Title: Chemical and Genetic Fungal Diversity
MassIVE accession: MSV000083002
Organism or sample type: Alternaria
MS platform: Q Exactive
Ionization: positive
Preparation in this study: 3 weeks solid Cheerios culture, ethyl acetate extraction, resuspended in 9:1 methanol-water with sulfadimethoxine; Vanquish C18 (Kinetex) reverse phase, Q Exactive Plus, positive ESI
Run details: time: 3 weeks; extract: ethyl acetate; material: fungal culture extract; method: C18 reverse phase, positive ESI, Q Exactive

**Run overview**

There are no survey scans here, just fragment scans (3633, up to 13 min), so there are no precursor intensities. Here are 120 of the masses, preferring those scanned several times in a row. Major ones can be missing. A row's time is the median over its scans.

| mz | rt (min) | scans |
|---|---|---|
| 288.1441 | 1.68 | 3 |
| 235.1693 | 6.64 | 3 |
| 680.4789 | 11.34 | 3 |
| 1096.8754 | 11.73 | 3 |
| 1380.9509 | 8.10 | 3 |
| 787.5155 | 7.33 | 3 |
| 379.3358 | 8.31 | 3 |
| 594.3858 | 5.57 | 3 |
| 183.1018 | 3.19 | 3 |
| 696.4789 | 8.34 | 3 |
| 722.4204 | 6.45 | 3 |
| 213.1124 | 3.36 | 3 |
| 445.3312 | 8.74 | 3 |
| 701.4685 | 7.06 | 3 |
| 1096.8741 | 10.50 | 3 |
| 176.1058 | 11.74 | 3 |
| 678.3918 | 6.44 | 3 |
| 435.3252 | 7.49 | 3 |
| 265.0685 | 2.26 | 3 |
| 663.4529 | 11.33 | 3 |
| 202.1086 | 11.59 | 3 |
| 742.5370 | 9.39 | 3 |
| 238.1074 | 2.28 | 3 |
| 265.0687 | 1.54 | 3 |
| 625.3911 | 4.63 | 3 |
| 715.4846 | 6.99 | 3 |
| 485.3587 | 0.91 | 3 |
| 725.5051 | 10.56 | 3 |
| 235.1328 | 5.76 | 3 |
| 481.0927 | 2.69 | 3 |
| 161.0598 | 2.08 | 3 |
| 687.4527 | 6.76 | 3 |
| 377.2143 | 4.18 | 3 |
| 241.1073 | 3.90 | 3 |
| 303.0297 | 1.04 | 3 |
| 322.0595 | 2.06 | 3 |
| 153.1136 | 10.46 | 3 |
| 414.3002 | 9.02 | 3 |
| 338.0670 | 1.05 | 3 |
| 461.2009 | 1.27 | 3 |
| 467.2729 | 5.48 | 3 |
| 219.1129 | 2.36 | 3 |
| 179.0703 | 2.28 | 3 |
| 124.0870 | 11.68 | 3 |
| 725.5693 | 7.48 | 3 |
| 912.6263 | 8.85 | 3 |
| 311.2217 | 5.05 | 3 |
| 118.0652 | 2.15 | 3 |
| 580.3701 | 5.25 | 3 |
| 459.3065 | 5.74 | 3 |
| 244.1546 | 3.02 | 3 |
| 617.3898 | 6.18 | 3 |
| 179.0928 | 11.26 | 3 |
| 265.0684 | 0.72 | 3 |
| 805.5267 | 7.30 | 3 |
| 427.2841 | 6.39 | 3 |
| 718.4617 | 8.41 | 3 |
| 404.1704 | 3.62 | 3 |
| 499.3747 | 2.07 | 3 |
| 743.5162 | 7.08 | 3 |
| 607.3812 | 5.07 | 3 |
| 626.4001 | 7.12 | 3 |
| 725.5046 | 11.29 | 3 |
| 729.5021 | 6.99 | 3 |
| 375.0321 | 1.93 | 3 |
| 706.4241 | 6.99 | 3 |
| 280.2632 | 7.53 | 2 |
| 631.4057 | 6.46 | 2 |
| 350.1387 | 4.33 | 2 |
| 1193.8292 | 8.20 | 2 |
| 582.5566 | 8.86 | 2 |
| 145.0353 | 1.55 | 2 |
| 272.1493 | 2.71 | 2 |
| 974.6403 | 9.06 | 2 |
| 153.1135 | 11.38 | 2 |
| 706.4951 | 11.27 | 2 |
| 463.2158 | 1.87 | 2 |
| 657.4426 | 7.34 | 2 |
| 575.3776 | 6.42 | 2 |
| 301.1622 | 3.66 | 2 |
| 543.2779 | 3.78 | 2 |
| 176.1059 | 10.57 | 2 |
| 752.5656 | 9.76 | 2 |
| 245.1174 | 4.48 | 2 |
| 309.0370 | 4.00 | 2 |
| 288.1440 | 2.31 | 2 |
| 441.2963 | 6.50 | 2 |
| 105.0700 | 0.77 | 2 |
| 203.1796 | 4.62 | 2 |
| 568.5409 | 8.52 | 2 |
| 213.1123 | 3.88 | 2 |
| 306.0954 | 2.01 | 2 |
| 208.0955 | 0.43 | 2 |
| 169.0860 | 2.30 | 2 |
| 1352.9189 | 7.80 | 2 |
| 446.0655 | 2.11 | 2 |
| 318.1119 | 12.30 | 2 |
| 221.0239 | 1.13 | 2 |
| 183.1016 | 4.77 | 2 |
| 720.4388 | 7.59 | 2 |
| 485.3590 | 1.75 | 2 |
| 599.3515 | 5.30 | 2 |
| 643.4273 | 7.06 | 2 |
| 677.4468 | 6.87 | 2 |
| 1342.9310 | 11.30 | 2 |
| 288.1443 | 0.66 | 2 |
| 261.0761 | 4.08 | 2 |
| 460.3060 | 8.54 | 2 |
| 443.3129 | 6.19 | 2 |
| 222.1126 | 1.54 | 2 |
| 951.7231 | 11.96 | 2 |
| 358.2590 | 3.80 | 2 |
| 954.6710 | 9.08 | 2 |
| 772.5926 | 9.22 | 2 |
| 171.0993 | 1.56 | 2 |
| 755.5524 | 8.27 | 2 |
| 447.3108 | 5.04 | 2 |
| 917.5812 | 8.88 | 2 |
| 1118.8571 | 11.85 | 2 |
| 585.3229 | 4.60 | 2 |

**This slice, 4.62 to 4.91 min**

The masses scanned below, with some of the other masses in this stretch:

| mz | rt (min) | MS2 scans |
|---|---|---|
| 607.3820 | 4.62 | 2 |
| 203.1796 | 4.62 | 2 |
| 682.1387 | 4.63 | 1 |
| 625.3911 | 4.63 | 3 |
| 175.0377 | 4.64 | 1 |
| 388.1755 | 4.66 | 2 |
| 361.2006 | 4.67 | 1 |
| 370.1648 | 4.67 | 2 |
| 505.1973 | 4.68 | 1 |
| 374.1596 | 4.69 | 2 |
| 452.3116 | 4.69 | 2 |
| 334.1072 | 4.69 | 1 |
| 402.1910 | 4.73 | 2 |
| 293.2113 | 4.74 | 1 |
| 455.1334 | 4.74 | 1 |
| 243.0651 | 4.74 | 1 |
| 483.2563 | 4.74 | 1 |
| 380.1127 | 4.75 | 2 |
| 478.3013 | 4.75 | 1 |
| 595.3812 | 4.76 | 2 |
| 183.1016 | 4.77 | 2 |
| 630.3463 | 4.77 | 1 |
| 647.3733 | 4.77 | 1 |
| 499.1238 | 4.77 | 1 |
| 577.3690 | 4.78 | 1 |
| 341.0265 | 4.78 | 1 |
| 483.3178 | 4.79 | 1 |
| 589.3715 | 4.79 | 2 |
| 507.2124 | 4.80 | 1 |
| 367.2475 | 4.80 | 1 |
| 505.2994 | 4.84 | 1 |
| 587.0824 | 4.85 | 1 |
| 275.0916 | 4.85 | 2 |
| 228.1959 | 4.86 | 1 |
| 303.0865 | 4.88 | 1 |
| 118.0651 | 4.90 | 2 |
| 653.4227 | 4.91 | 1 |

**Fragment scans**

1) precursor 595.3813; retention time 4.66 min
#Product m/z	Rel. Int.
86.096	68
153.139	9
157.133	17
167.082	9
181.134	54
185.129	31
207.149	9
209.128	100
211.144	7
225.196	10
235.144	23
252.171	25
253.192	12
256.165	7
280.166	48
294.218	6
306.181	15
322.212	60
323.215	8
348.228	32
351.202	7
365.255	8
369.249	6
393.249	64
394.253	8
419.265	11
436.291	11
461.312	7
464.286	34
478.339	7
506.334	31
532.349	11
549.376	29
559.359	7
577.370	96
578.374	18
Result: Likely formula C29H50N6O7 ([M+H]+, ion C29H51N6O7+). (p = 0.76).
Peaks: 577.370: C29H49N6O6+; 559.359: C29H47N6O5+; 549.376: C28H49N6O5+; 532.349: C28H46N5O5+; 506.334: C26H44N5O5+; 478.339: C25H44N5O4+; 464.286: C23H38N5O5+; 461.312: C25H41N4O4+; 436.291: C22H38N5O4+; 419.265: C22H35N4O4+; 393.249: C20H33N4O4+; 369.249: C18H33N4O4+; 351.202: C17H27N4O4+; 348.228: C19H30N3O3+; 322.212: C17H28N3O3+; 306.181: C16H24N3O3+; 294.218: C16H28N3O2+; 280.166: C14H22N3O3+; 256.165: C12H22N3O3+; 253.192: C14H25N2O2+; 252.171: C13H22N3O2+; 235.144: C13H19N2O2+; 225.196: C13H25N2O+; 211.144: C11H19N2O2+; 209.128: C11H17N2O2+; 207.149: C12H19N2O+; 185.129: C9H17N2O2+; 181.134: C10H17N2O+; 167.082: C8H11N2O2+; 157.133: C8H17N2O+; 153.139: C9H17N2+; 86.096: C5H12N+

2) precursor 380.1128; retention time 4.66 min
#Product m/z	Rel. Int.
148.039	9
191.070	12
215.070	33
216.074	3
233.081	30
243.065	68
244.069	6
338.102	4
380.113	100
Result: Likely formula C21H17NO6 ([M+H]+, ion C21H18NO6+). (p = 0.89).
Peaks: 380.113: C21H18NO6+ (precursor); 338.102: C19H16NO5+; 243.065: C14H11O4+; 233.081: C13H13O4+; 215.070: C13H11O3+; 191.070: C11H11O3+; 148.039: C8H6NO2+

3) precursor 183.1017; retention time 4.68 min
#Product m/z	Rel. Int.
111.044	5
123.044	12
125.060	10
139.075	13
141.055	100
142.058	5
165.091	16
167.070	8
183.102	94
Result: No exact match. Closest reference: 2-Methyl-5-(prop-1-en-2-yl)cyclohex-3-enone, C=C(C)C1C=CC(C)C(=O)C1 ([M+H]+ 151.1117), shifted by +31.9898 (+O2). Likely C10H14O3, observed as [M+H]+. Treat the relationship as a lead only.
Peaks: 183.102: C10H15O3+ (precursor); 165.091: C10H13O2+; 141.055: C7H9O3+; 139.075: C8H11O2+; 125.060: C7H9O2+; 123.044: C7H7O2+

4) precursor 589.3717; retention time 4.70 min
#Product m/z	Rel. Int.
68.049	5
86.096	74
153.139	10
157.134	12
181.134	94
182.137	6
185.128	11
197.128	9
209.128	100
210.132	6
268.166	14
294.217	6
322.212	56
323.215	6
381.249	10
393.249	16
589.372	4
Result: Best ion formula, uncertain: C30H49N6O6+. (p = 0.51).
Peaks: 589.372: C30H49N6O6+ (precursor); 393.249: C20H33N4O4+; 381.249: C19H33N4O4+; 322.212: C17H28N3O3+; 294.217: C16H28N3O2+; 268.166: C13H22N3O3+; 209.128: C11H17N2O2+; 197.128: C10H17N2O2+; 185.128: C9H17N2O2+; 181.134: C10H17N2O+; 157.134: C8H17N2O+; 153.139: C9H17N2+; 86.096: C5H12N+; 68.049: C4H6N+

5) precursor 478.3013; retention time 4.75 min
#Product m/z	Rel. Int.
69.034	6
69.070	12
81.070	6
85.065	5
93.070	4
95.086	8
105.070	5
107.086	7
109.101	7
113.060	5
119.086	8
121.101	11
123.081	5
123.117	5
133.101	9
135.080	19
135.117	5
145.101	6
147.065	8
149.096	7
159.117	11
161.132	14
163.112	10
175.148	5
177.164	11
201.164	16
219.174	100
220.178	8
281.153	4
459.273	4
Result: Tentative formulas, best first: C23H44NO9+, score 0.66. Assuming C23H44NO9+: peaks explained: 219.174 C15H23O+, 201.164 C15H21+, 177.164 C13H21+, 175.148 C13H19+, 163.112 C11H15O+, 161.132 C12H17+, 159.117 C12H15+, 149.096 C10H13O+, 147.065 C6H11O4+, 145.101 C11H13+, 135.117 C10H15+, 135.080 C9H11O+, 133.101 C10H13+, 123.117 C9H15+, 123.081 C8H11O+, 121.101 C9H13+, 119.086 C9H11+, 113.060 C6H9O2+, 109.101 C8H13+, 107.086 C8H11+, 105.070 C8H9+, 95.086 C7H11+, 93.070 C7H9+, 85.065 C5H9O+, 81.070 C6H9+, 69.070 C5H9+, 69.034 C4H5O+. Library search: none.

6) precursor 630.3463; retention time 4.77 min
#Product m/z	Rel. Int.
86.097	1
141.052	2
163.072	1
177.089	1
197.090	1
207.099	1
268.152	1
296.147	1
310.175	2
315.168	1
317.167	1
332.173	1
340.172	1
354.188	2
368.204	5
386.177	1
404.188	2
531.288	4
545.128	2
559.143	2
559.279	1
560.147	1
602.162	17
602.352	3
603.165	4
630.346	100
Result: Best ion formula, uncertain: C30H49N5NaO8+.

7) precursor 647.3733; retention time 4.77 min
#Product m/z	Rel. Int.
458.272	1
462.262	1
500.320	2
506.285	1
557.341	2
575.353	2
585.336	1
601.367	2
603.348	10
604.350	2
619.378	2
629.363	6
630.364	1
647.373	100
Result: Likely formula C30H52N6O8 ([M+Na]+, ion C30H52N6NaO8+). (p = 0.98). Likely class: Carboxylic acids and derivatives.
Peaks: 647.373: C30H52N6NaO8+ (precursor); 629.363: C30H50N6NaO7+; 619.378: C29H52N6NaO7+; 601.367: C29H50N6NaO6+; 585.336: C28H46N6NaO6+; 557.341: C27H46N6NaO5+; 458.272: C21H41NNaO8+

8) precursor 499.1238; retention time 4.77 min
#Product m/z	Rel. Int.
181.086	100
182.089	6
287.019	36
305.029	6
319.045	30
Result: Best ion formula, uncertain: C25H23O11+. (p = 0.51).
Peaks: 319.045: C15H11O8+; 305.029: C14H9O8+; 181.086: C10H13O3+

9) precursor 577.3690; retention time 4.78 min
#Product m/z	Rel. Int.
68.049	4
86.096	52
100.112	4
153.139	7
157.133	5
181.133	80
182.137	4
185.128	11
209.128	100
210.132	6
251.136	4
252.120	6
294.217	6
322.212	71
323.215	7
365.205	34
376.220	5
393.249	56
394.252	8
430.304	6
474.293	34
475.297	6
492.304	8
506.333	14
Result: Elutes with scan 1, and the two masses fit one molecule, C29H50N6O7, as [M+H]+ there and [M+H-H2O]+ here. Without that clue: Fragments with one fitting formula: 153.139 C9H17N2+, 86.096 C5H12N+. Commonly read as 86.096 (leucine or isoleucine immonium), though other structures fit. No confident formula. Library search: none.

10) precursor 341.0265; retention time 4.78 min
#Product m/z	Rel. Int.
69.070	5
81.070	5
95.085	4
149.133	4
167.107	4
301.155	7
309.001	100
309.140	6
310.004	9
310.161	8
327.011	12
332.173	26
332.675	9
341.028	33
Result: Likely formula C15H10O8 ([M+Na]+, ion C15H10NaO8+). A better scan would help confirm this. (p = 0.89).
Structure candidates for C15H10O8 [M+Na]+, most likely first: 4-O-Carbomethoxylamellicolic anhydride, COC(=O)c1c(O)c2c3c(c(O)cc(O)c3c1C)C(=O)OC2=O (0.07); Lateropyrone, COC(=O)c1oc(=O)c2c(O)c3c(=O)cc(C)oc3cc2c1O (0.04); something else (0.89)
Peaks: 341.028: C15H10NaO8+ (precursor); 327.011: C14H8NaO8+

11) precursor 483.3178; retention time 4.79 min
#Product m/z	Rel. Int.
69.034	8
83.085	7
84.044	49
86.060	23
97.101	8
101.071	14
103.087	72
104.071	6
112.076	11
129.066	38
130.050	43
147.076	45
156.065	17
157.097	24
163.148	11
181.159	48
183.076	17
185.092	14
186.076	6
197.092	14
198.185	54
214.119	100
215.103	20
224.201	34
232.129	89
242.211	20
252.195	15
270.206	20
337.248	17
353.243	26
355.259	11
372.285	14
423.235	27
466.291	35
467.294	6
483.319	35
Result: Likely formula C24H42N4O6 ([M+H]+, ion C24H43N4O6+). (p = 0.97). Likely class: Peptidomimetics.
Peaks: 483.319: C24H43N4O6+ (precursor); 466.291: C24H40N3O6+; 423.235: C21H33N3O6+•; 372.285: C19H38N3O4+; 355.259: C19H35N2O4+; 353.243: C19H33N2O4+; 337.248: C19H33N2O3+; 270.206: C15H28NO3+; 252.195: C15H26NO2+; 242.211: C14H28NO2+; 232.129: C9H18N3O4+; 224.201: C14H26NO+; 215.103: C9H15N2O4+; 214.119: C9H16N3O3+; 198.185: C12H24NO+; 197.092: C9H13N2O3+; 186.076: C8H12NO4+; 185.092: C8H13N2O3+; 183.076: C8H11N2O3+; 181.159: C12H21O+; 163.148: C12H19+; 157.097: C7H13N2O2+; 156.065: C7H10NO3+; 147.076: C5H11N2O3+; 130.050: C5H8NO3+; 129.066: C5H9N2O2+; 112.076: C6H10NO+; 104.071: C4H10NO2+; 103.087: C4H11N2O+; 101.071: C4H9N2O+; 97.101: C7H13+; 86.060: C4H8NO+; 84.044: C4H6NO+; 83.085: C6H11+; 69.034: C4H5O+

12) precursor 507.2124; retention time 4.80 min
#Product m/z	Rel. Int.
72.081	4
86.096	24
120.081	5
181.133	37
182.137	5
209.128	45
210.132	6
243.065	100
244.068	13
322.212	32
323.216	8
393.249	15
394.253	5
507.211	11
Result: Fragments with one fitting formula: 86.096 C5H12N+. Commonly read as 86.096 (leucine or isoleucine immonium), though other structures fit. Tentative formulas, best first: C23H36N2NaO7S+, score 0.14. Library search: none.

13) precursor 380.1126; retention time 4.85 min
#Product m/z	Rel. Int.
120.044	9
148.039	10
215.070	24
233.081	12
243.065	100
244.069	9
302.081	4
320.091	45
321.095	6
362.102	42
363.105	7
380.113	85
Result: Likely formula C21H17NO6 ([M+H]+, ion C21H18NO6+). (p = 0.90).
Peaks: 380.113: C21H18NO6+ (precursor); 362.102: C21H16NO5+; 320.091: C19H14NO4+; 302.081: C19H12NO3+; 243.065: C14H11O4+; 233.081: C13H13O4+; 215.070: C13H11O3+; 148.039: C8H6NO2+; 120.044: C7H6NO+

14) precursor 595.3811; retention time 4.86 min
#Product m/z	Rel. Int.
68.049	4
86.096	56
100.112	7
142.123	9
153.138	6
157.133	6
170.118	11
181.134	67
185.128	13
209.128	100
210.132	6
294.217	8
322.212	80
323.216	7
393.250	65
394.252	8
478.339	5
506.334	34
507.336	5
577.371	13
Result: Likely formula C29H50N6O7 ([M+H]+, ion C29H51N6O7+). (p = 0.75).
Peaks: 577.371: C29H49N6O6+; 506.334: C26H44N5O5+; 478.339: C25H44N5O4+; 393.250: C20H33N4O4+; 322.212: C17H28N3O3+; 294.217: C16H28N3O2+; 209.128: C11H17N2O2+; 185.128: C9H17N2O2+; 181.134: C10H17N2O+; 170.118: C9H16NO2+; 157.133: C8H17N2O+; 153.138: C9H17N2+; 142.123: C8H16NO+; 100.112: C6H14N+; 86.096: C5H12N+; 68.049: C4H6N+

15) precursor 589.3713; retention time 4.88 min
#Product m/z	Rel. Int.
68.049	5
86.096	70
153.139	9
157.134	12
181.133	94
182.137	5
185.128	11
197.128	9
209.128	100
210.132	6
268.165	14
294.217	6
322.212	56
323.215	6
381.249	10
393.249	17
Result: Best ion formula, uncertain: C30H49N6O6+. (p = 0.51).
Peaks: 393.249: C20H33N4O4+; 381.249: C19H33N4O4+; 322.212: C17H28N3O3+; 294.217: C16H28N3O2+; 268.165: C13H22N3O3+; 209.128: C11H17N2O2+; 197.128: C10H17N2O2+; 185.128: C9H17N2O2+; 181.133: C10H17N2O+; 157.134: C8H17N2O+; 153.139: C9H17N2+; 86.096: C5H12N+; 68.049: C4H6N+

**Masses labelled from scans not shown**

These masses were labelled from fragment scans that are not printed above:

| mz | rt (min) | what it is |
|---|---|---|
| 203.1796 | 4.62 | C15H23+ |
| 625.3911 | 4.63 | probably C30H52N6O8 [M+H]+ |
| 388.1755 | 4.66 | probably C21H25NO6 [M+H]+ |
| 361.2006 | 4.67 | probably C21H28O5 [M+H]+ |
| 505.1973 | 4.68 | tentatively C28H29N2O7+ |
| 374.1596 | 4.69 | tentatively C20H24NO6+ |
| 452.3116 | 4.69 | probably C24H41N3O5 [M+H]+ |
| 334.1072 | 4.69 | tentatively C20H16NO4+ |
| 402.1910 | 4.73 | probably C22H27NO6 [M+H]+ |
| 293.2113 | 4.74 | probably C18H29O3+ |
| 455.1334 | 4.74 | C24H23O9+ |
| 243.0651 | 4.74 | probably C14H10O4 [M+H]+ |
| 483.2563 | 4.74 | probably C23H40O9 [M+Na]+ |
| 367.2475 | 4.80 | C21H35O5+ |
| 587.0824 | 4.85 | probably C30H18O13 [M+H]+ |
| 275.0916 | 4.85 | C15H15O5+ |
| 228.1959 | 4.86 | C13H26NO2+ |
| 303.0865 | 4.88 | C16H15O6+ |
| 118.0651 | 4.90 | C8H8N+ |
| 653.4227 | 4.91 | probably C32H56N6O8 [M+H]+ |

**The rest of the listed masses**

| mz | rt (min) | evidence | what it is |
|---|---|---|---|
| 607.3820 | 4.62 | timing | probably [M+H-H2O]+ of the molecule that gives 625.3911 (C30H52N6O8) |
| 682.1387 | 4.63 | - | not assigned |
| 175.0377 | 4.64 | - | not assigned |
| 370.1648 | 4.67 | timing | probably [M+H-H2O]+ of the molecule that gives 388.1755 (C21H25NO6) |
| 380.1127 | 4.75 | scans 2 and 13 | probably C21H17NO6 [M+H]+ |
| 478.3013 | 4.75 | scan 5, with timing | probably [M+NH4]+ of the molecule that gives 483.2563 (C23H40O9) |
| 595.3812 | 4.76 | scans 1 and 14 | probably C29H50N6O7 [M+H]+ |
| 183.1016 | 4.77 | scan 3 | probably C10H14O3 [M+H]+ |
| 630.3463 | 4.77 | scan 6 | tentatively C30H49N5NaO8+ |
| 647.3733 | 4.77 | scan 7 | probably C30H52N6O8 [M+Na]+ |
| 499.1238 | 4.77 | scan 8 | tentatively C25H23O11+ |
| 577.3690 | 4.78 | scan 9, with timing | probably [M+H-H2O]+ of the molecule that gives 595.3812 (C29H50N6O7) |
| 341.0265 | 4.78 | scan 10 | probably C15H10O8 [M+Na]+ |
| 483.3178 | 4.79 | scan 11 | probably C24H42N4O6 [M+H]+ |
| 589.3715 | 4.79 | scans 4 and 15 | tentatively C30H49N6O6+ |
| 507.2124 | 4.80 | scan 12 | not assigned |
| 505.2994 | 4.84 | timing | probably [M+Na]+ of the molecule that gives 483.3178 (C24H42N4O6) |

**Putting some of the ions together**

- At 4.63 min, 2 masses probably come from one molecule, C30H52N6O8: 625.3911 [M+H]+ and 607.3820 [M+H-H2O]+.
- At 4.66 min, 2 masses probably come from one molecule, C21H25NO6: 388.1755 [M+H]+ and 370.1648 [M+H-H2O]+.
- At 4.74 min, 2 masses probably come from one molecule, C23H40O9: 483.2563 [M+Na]+ and 478.3013 [M+NH4]+.
- At 4.76 min, 2 masses probably come from one molecule, C29H50N6O7: 595.3812 [M+H]+ and 577.3690 [M+H-H2O]+.
- At 4.79 min, 2 masses probably come from one molecule, C24H42N4O6: 483.3178 [M+H]+ and 505.2994 [M+Na]+.